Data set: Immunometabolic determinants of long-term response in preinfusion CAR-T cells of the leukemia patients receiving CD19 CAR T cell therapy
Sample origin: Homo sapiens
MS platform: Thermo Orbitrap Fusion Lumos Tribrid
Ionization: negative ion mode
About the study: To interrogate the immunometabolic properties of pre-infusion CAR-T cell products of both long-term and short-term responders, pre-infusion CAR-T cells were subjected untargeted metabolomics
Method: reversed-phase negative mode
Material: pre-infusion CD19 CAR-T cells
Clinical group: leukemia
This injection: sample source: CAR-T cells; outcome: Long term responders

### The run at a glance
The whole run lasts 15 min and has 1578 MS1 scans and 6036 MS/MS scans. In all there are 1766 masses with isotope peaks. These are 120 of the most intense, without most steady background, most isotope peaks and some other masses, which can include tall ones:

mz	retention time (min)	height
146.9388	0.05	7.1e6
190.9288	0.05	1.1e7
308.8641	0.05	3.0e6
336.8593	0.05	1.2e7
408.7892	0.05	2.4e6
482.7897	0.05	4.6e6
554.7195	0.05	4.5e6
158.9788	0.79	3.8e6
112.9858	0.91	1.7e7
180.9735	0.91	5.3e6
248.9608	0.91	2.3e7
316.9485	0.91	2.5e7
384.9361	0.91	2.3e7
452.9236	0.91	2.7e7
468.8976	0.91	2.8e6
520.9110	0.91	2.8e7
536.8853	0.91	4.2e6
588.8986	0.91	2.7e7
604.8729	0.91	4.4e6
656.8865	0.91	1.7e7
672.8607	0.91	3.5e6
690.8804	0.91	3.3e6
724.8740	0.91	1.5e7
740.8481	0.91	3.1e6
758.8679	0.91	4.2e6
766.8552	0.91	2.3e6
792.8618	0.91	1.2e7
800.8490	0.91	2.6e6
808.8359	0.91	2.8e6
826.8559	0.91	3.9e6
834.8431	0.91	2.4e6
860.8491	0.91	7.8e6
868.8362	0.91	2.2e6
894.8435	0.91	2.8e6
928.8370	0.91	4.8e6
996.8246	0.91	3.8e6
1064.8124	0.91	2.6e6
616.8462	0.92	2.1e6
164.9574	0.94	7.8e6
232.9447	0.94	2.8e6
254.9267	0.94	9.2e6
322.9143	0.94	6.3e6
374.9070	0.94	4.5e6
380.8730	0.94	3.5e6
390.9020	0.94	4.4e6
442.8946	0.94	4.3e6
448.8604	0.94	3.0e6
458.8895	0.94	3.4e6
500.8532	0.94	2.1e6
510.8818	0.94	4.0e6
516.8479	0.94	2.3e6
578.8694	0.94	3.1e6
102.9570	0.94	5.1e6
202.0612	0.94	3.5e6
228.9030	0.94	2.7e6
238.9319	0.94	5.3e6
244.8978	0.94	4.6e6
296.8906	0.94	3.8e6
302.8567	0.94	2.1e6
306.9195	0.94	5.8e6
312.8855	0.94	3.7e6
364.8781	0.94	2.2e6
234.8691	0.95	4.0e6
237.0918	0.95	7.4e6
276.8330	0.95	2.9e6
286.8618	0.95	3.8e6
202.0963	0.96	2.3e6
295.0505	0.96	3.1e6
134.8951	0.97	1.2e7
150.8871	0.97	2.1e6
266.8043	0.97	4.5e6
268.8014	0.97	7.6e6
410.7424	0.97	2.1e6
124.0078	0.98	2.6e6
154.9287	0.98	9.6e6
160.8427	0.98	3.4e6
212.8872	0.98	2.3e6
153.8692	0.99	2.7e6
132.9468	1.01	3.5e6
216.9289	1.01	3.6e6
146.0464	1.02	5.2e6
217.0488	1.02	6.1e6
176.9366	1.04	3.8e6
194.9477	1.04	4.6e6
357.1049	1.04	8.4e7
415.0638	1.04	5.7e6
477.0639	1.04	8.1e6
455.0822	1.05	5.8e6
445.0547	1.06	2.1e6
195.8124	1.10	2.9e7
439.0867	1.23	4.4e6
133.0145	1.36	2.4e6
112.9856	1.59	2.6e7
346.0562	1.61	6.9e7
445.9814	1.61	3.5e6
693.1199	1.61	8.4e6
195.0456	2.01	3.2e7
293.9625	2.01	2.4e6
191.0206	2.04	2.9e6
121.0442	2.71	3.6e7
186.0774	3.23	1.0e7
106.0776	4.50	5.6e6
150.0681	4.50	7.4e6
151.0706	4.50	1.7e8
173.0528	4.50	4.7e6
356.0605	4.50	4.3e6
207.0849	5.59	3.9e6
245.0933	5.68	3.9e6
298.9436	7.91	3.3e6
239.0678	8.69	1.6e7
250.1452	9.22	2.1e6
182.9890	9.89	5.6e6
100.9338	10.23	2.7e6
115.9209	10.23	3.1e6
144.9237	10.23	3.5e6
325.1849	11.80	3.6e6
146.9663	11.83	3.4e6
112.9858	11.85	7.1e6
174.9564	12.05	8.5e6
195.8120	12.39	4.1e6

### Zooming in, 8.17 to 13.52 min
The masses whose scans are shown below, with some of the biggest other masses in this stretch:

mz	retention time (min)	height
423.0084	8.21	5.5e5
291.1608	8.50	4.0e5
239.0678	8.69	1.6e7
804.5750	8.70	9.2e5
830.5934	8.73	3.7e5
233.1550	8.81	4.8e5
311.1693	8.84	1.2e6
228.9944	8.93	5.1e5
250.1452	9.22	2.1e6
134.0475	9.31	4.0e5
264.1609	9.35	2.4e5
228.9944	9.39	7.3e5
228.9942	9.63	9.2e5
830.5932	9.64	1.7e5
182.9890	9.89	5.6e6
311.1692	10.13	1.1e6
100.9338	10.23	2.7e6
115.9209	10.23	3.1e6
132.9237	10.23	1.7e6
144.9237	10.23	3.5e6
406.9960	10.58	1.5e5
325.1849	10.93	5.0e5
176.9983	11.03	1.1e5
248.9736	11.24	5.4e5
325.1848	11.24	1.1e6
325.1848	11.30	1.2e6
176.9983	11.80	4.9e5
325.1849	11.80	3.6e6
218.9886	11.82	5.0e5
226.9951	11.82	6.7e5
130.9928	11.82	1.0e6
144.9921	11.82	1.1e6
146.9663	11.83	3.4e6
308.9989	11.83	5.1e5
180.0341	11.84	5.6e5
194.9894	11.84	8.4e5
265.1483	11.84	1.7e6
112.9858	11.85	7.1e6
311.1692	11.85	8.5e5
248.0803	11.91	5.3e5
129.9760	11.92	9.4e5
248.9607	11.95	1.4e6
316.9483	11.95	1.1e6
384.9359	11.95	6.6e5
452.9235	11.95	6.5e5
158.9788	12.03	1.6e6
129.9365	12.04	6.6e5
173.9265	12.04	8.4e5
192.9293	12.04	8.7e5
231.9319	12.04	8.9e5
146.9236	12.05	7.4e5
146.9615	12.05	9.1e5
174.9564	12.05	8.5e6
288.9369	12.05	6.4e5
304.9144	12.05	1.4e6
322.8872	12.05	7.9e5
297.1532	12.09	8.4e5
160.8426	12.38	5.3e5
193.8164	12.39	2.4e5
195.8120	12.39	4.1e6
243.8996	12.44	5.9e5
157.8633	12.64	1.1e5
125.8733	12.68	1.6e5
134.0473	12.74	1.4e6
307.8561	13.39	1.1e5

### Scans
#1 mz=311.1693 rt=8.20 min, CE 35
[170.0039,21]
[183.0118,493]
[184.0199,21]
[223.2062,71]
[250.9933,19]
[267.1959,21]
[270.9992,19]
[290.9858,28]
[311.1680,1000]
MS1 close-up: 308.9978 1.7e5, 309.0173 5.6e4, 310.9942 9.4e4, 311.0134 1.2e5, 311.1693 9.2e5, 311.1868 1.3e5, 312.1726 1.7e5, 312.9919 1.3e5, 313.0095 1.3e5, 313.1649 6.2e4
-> Ion formula C17H27O3S-; adduct and structure open. Estimated probability 1.00. Class: Benzene and substituted derivatives.
Peaks: m/z 183.0118 C8H7O3S-; m/z 223.2062 C15H27O- (loss of C2O2S); m/z 267.1959 C16H27O3- (loss of CS); m/z 311.1680 C17H27O3S- (precursor)

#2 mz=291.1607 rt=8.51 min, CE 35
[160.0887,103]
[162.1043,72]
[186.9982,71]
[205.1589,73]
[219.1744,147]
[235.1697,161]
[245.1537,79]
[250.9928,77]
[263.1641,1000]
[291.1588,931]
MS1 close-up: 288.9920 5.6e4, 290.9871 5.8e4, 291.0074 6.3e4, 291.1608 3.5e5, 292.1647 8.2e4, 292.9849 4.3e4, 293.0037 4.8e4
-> Ion formula C17H23O4-; adduct and structure open. Estimated probability 0.99.
Peaks: m/z 160.0887 C11H12O-•; m/z 205.1589 C14H21O- (loss of C3H2O3); m/z 219.1744 C15H23O- (loss of C2O3); m/z 235.1697 C15H23O2- (loss of C2O2); m/z 245.1537 C16H21O2- (loss of CH2O2); m/z 263.1641 C16H23O3- (loss of CO); m/z 291.1588 C17H23O4- (precursor)

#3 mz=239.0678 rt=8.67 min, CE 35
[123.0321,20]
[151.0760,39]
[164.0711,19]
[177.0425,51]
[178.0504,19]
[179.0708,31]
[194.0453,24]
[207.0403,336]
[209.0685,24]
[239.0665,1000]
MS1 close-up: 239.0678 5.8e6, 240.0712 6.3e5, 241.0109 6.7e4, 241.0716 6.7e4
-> Ion formula C10H11N2O5-; adduct and structure open. Estimated probability 1.00. Class: Phenols.
Peaks: m/z 151.0760 C9H11O2- (loss of CN2O3); m/z 164.0711 C9H10NO2- (loss of CHNO3); m/z 177.0425 C9H7NO3-•; m/z 178.0504 C9H8NO3- (loss of CH3NO2); m/z 194.0453 C9H8NO4- (loss of CH3NO); m/z 207.0403 C9H7N2O4- (loss of CH4O); m/z 239.0665 C10H11N2O5- (precursor)

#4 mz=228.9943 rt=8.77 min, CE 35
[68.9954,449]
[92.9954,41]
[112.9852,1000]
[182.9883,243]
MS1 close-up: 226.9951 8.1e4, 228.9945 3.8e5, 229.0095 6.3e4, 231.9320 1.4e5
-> Ion formula C4H3F6O4-; adduct and structure open. Estimated probability 0.99.
Peaks: m/z 68.9954 CF3-; m/z 92.9954 C3F3-; m/z 112.9852 C2F3O2-; m/z 182.9883 C3HF6O2- (loss of CH2O2)

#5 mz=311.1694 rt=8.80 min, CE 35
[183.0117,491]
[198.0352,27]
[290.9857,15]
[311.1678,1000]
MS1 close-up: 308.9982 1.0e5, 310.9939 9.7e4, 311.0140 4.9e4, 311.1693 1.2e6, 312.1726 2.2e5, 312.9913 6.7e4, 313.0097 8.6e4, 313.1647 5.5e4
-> Ion C17H27O3S-, likely [M-H]- of C17H28O3S; structure open. Estimated probability 0.98.
Chance of each structure for C17H28O3S [M-H]-: 4-undecan-3-ylbenzenesulfonic acid, CCCCCCCCC(CC)c1ccc(S(=O)(=O)O)cc1: 0.13; 4-undecan-6-ylbenzenesulfonic acid, CCCCCC(CCCCC)c1ccc(S(=O)(=O)O)cc1: 0.11; C11-LAS, CCCCCCC(CCCC)c1ccc(S(=O)(=O)O)cc1: 0.07; 4-undecan-2-ylbenzenesulfonic acid, CCCCCCCCCC(C)c1ccc(S(=O)(=O)O)cc1: 0.07; none of these: 0.62
Peaks: m/z 183.0117 C8H7O3S-; m/z 311.1678 C17H27O3S- (precursor)

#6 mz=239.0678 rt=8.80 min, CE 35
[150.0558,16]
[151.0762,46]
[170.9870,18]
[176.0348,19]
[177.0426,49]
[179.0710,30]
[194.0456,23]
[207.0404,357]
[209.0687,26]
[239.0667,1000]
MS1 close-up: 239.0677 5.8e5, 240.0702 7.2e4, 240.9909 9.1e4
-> Ion formula C10H11N2O5-; adduct and structure open. Estimated probability 1.00. Class: Phenols.
Peaks: m/z 150.0558 C8H8NO2- (loss of C2H3NO3); m/z 151.0762 C9H11O2- (loss of CN2O3); m/z 176.0348 C9H6NO3- (loss of CH5NO2); m/z 177.0426 C9H7NO3-•; m/z 194.0456 C9H8NO4- (loss of CH3NO); m/z 207.0404 C9H7N2O4- (loss of CH4O); m/z 239.0667 C10H11N2O5- (precursor)

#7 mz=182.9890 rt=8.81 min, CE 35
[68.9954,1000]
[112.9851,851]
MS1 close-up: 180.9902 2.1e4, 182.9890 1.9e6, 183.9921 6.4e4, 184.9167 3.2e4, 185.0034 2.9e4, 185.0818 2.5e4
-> Ion formula C3HF6O2-; adduct and structure open. Estimated probability 1.00.
Peaks: m/z 68.9954 CF3-; m/z 112.9851 C2F3O2- (loss of CHF3)

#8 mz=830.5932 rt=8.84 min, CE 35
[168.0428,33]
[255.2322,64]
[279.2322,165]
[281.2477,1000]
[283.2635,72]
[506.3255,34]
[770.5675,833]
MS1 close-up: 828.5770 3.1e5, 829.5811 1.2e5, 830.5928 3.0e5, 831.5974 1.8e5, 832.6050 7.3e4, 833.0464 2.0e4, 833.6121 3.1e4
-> The fragments point to phosphatidylcholine: PC 18:1_18:1, C44H84NO8P, [M+HCOO]-.
Peaks: m/z 255.2322 C16H31O2-; m/z 279.2322 C18H31O2-; m/z 281.2477 C18H33O2-; m/z 283.2635 C18H35O2-; m/z 770.5675 C43H81NO8P- (loss of C2H4O2)

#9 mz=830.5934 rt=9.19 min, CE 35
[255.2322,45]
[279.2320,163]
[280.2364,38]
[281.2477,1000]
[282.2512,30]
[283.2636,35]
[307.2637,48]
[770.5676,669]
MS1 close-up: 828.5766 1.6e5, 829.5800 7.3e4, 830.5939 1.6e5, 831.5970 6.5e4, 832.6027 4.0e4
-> Fragments are those of a phosphatidylcholine. Mass fits PC 18:1_18:1, C44H84NO8P, as [M+HCOO]-. Double-bond positions are not determined.
Peaks: m/z 255.2322 C16H31O2-; m/z 279.2320 C18H31O2-; m/z 281.2477 C18H33O2-; m/z 307.2637 C20H35O2-; m/z 770.5676 C43H81NO8P- (loss of C2H4O2)

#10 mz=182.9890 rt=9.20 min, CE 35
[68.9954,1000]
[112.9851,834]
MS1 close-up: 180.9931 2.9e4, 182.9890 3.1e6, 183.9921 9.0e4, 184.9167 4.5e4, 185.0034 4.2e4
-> Ion formula C3HF6O2-; adduct and structure open. Estimated probability 1.00.
Peaks: m/z 68.9954 CF3-; m/z 112.9851 C2F3O2- (loss of CHF3)

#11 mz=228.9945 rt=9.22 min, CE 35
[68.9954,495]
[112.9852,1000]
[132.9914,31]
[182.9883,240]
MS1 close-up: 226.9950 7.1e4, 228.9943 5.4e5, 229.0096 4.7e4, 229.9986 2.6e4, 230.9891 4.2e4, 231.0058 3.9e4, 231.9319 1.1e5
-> Ion formula C4H3F6O4-; adduct and structure open. Estimated probability 0.99.
Peaks: m/z 68.9954 CF3-; m/z 112.9852 C2F3O2-; m/z 182.9883 C3HF6O2- (loss of CH2O2)

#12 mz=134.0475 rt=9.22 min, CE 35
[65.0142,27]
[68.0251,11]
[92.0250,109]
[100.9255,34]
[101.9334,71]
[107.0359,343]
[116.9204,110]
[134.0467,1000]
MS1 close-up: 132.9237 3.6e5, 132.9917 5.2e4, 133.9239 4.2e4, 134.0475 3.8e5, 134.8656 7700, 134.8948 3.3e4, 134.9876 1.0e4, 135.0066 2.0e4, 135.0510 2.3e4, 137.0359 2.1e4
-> [M-H]- of C5H5N5: Adenine, Nc1nc[nH]c2ncnc1-2. Estimated probability 0.92. Class: Imidazopyrimidines.
Chance of each structure for C5H5N5 [M-H]-: Adenine, Nc1nc[nH]c2ncnc1-2: 0.92; none of these: 0.08
Peaks: m/z 65.0142 C3HN2- (loss of C2H3N3); m/z 92.0250 C4H2N3- (loss of CH2N2); m/z 107.0359 C4H3N4- (loss of HCN); m/z 134.0467 C5H4N5- (precursor)

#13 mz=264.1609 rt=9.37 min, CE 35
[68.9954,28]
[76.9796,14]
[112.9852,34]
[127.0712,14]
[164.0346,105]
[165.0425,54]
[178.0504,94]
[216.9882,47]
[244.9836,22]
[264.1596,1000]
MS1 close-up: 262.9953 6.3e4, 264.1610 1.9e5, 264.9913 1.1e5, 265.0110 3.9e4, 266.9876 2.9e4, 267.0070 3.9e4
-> Ion C15H22NO3-, likely [M-H]- of C15H23NO3; structure open. Estimated probability 0.95.
Peaks: m/z 164.0346 C8H6NO3-; m/z 165.0425 C8H7NO3-•; m/z 178.0504 C9H8NO3- (loss of C6H14); m/z 264.1596 C15H22NO3- (precursor)

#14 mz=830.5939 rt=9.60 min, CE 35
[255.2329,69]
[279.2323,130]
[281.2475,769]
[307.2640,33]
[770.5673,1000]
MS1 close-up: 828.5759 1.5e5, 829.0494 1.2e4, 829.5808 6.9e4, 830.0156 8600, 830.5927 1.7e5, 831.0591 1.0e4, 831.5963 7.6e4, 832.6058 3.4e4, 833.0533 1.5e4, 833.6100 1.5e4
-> The fragments point to phosphatidylcholine: PC 18:1_18:1, C44H84NO8P, [M+HCOO]-.
Peaks: m/z 255.2329 C16H31O2-; m/z 279.2323 C18H31O2-; m/z 281.2475 C18H33O2-; m/z 770.5673 C43H81NO8P- (loss of C2H4O2)

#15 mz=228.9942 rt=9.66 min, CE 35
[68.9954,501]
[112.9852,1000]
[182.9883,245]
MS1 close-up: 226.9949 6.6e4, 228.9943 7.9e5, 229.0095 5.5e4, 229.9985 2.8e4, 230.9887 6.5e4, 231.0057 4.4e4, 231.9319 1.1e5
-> Ion formula C4H3F6O4-; adduct and structure open. Estimated probability 0.99. Class: Organooxygen compounds.
Peaks: m/z 68.9954 CF3-; m/z 112.9852 C2F3O2-; m/z 182.9883 C3HF6O2- (loss of CH2O2)

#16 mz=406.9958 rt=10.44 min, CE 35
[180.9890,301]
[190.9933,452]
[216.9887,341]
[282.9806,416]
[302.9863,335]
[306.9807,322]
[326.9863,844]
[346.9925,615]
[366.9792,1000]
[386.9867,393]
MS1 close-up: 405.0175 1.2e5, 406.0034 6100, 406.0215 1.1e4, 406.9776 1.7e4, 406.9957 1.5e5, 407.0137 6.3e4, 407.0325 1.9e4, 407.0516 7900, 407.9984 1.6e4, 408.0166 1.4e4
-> Losses from the precursor: HF to 386.9867.

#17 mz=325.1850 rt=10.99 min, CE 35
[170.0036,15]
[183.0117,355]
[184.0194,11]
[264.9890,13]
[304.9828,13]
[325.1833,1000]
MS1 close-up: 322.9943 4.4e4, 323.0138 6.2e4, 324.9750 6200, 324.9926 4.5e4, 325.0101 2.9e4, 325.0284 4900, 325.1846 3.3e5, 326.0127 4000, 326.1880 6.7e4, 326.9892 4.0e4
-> Ion C18H29O3S-, likely [M-H]- of C18H30O3S; structure open. Estimated probability 0.99.
Chance of each structure for C18H30O3S [M-H]-: 4-dodecan-3-ylbenzenesulfonic acid, CCCCCCCCCC(CC)c1ccc(S(=O)(=O)O)cc1: 0.17; 4-dodecan-6-ylbenzenesulfonic acid, CCCCCCC(CCCCC)c1ccc(S(=O)(=O)O)cc1: 0.12; 4-dodecan-2-ylbenzenesulfonic acid, CCCCCCCCCCC(C)c1ccc(S(=O)(=O)O)cc1: 0.06; Dodecylbenzenesulfonic acid, CCCCCCCCCCCCc1ccc(S(=O)(=O)O)cc1: 0.05; none of these: 0.60
Peaks: m/z 183.0117 C8H7O3S-; m/z 325.1833 C18H29O3S- (precursor)

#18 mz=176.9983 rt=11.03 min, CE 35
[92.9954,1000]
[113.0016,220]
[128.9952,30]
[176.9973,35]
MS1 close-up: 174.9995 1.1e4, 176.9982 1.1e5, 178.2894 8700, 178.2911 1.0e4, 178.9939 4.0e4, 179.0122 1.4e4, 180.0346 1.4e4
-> Ion formula C4H2F5O2-; adduct and structure open. Estimated probability 0.99.
Peaks: m/z 92.9954 C3F3- (loss of CH2F2O2); m/z 113.0016 C3HF4- (loss of CHFO2); m/z 176.9973 C4H2F5O2- (precursor)

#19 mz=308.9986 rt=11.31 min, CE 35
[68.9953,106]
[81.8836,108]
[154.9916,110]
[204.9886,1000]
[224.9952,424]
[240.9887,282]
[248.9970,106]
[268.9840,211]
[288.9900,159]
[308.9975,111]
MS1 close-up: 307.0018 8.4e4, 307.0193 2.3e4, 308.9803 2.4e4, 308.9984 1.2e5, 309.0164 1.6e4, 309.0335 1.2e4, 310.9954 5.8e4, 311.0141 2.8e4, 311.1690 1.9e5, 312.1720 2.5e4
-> Tentative composition C7H5F7NaO4-. This ion alone may not settle the call. Estimated probability 0.73.
Peaks: m/z 224.9952 C6H3F5NaO2- (loss of CH2F2O2); m/z 288.9900 C7H4F6NaO4- (loss of HF); m/z 308.9975 C7H5F7NaO4- (precursor)

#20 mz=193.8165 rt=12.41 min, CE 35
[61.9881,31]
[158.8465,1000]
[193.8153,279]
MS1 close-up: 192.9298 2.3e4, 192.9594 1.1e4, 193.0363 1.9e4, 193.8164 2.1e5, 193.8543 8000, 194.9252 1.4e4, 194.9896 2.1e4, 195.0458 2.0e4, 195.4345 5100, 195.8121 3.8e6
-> Reads as inorganic or metal-containing ion. Estimated probability 0.65.

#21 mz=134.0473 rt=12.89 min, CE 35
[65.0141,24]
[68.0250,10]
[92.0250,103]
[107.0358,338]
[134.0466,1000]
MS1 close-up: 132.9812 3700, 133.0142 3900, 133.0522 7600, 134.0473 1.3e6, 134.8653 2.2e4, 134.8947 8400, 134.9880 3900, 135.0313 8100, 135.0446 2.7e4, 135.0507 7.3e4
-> Ion formula C5H4N5-; adduct and structure open. Estimated probability 1.00.
Peaks: m/z 65.0141 C3HN2- (loss of C2H3N3); m/z 92.0250 C4H2N3- (loss of CH2N2); m/z 107.0358 C4H3N4- (loss of HCN); m/z 134.0466 C5H4N5- (precursor)

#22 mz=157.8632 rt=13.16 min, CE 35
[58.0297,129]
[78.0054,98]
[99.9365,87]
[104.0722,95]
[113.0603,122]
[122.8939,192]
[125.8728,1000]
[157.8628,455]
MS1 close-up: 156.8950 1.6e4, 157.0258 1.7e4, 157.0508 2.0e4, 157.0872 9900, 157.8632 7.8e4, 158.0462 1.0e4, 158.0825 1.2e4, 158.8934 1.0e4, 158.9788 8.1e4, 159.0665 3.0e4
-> No annotation.

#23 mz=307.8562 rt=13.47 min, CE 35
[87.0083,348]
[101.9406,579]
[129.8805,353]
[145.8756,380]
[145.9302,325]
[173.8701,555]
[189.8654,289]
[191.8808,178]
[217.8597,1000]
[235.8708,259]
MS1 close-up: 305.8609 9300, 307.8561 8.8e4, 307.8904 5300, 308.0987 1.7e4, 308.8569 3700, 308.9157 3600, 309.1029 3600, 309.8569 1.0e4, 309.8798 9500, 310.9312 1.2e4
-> Reads as inorganic or metal-containing ion. Estimated probability 0.80.

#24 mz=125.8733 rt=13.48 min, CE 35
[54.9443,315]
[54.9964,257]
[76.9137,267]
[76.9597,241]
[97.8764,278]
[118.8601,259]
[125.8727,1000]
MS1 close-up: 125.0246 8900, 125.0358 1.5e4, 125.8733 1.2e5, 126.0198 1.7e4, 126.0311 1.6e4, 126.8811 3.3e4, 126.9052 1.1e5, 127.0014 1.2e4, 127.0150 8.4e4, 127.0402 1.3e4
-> Reads as inorganic or metal-containing ion. Estimated probability 0.65.

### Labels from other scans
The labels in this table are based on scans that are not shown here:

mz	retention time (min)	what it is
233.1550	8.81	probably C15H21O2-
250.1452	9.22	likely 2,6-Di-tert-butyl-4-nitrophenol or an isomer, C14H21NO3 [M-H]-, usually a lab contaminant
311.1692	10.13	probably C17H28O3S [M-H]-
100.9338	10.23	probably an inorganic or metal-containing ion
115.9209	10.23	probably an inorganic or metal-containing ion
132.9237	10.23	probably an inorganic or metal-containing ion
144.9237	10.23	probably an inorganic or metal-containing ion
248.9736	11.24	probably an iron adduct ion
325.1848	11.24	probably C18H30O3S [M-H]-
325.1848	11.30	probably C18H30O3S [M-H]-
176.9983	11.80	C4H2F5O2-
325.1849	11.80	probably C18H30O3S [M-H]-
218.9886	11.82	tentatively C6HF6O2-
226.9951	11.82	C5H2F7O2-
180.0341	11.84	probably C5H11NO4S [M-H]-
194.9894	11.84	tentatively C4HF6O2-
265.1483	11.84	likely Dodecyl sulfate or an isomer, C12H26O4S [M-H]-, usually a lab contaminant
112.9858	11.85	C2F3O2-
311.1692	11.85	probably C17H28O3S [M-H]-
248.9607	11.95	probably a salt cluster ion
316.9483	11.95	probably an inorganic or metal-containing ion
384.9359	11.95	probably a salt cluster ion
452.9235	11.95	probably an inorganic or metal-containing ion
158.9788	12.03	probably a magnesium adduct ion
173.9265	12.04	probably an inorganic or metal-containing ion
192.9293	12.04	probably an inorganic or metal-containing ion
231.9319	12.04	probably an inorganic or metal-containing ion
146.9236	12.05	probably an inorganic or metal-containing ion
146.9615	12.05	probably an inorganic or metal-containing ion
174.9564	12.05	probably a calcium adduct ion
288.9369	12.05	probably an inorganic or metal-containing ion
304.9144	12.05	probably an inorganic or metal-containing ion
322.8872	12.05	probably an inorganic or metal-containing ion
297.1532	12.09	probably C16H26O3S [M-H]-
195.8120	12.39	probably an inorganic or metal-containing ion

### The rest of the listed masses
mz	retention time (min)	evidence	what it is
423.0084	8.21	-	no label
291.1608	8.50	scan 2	C17H23O4-
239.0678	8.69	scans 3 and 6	C10H11N2O5-
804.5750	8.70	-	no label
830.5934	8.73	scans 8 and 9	PC 18:1_18:1, C44H84NO8P [M+HCOO]-
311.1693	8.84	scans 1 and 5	probably C17H28O3S [M-H]-
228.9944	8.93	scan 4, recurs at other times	C4H3F6O4- (perhaps background, or a peak's tail)
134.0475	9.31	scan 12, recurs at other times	Adenine, C5H5N5 [M-H]- (perhaps background, or a peak's tail)
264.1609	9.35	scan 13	probably C15H23NO3 [M-H]-
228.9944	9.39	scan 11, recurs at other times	C4H3F6O4- (perhaps background, or a peak's tail)
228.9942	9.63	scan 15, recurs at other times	C4H3F6O4- (perhaps background, or a peak's tail)
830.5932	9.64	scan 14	PC 18:1_18:1, C44H84NO8P [M+HCOO]-
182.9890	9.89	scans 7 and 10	C3HF6O2-
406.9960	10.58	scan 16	no label
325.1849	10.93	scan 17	probably C18H30O3S [M-H]-
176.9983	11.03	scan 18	C4H2F5O2-
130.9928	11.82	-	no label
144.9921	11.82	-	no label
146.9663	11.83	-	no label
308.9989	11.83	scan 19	tentatively C7H5F7NaO4-
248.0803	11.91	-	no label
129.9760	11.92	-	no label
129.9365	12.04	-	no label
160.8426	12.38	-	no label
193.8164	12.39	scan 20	probably an inorganic or metal-containing ion
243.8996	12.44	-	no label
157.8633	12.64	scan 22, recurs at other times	no label (perhaps background, or a peak's tail)
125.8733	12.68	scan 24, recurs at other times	probably an inorganic or metal-containing ion (perhaps background, or a peak's tail)
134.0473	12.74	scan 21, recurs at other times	C5H4N5- (perhaps background, or a peak's tail)
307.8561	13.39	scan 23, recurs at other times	probably an inorganic or metal-containing ion (perhaps background, or a peak's tail)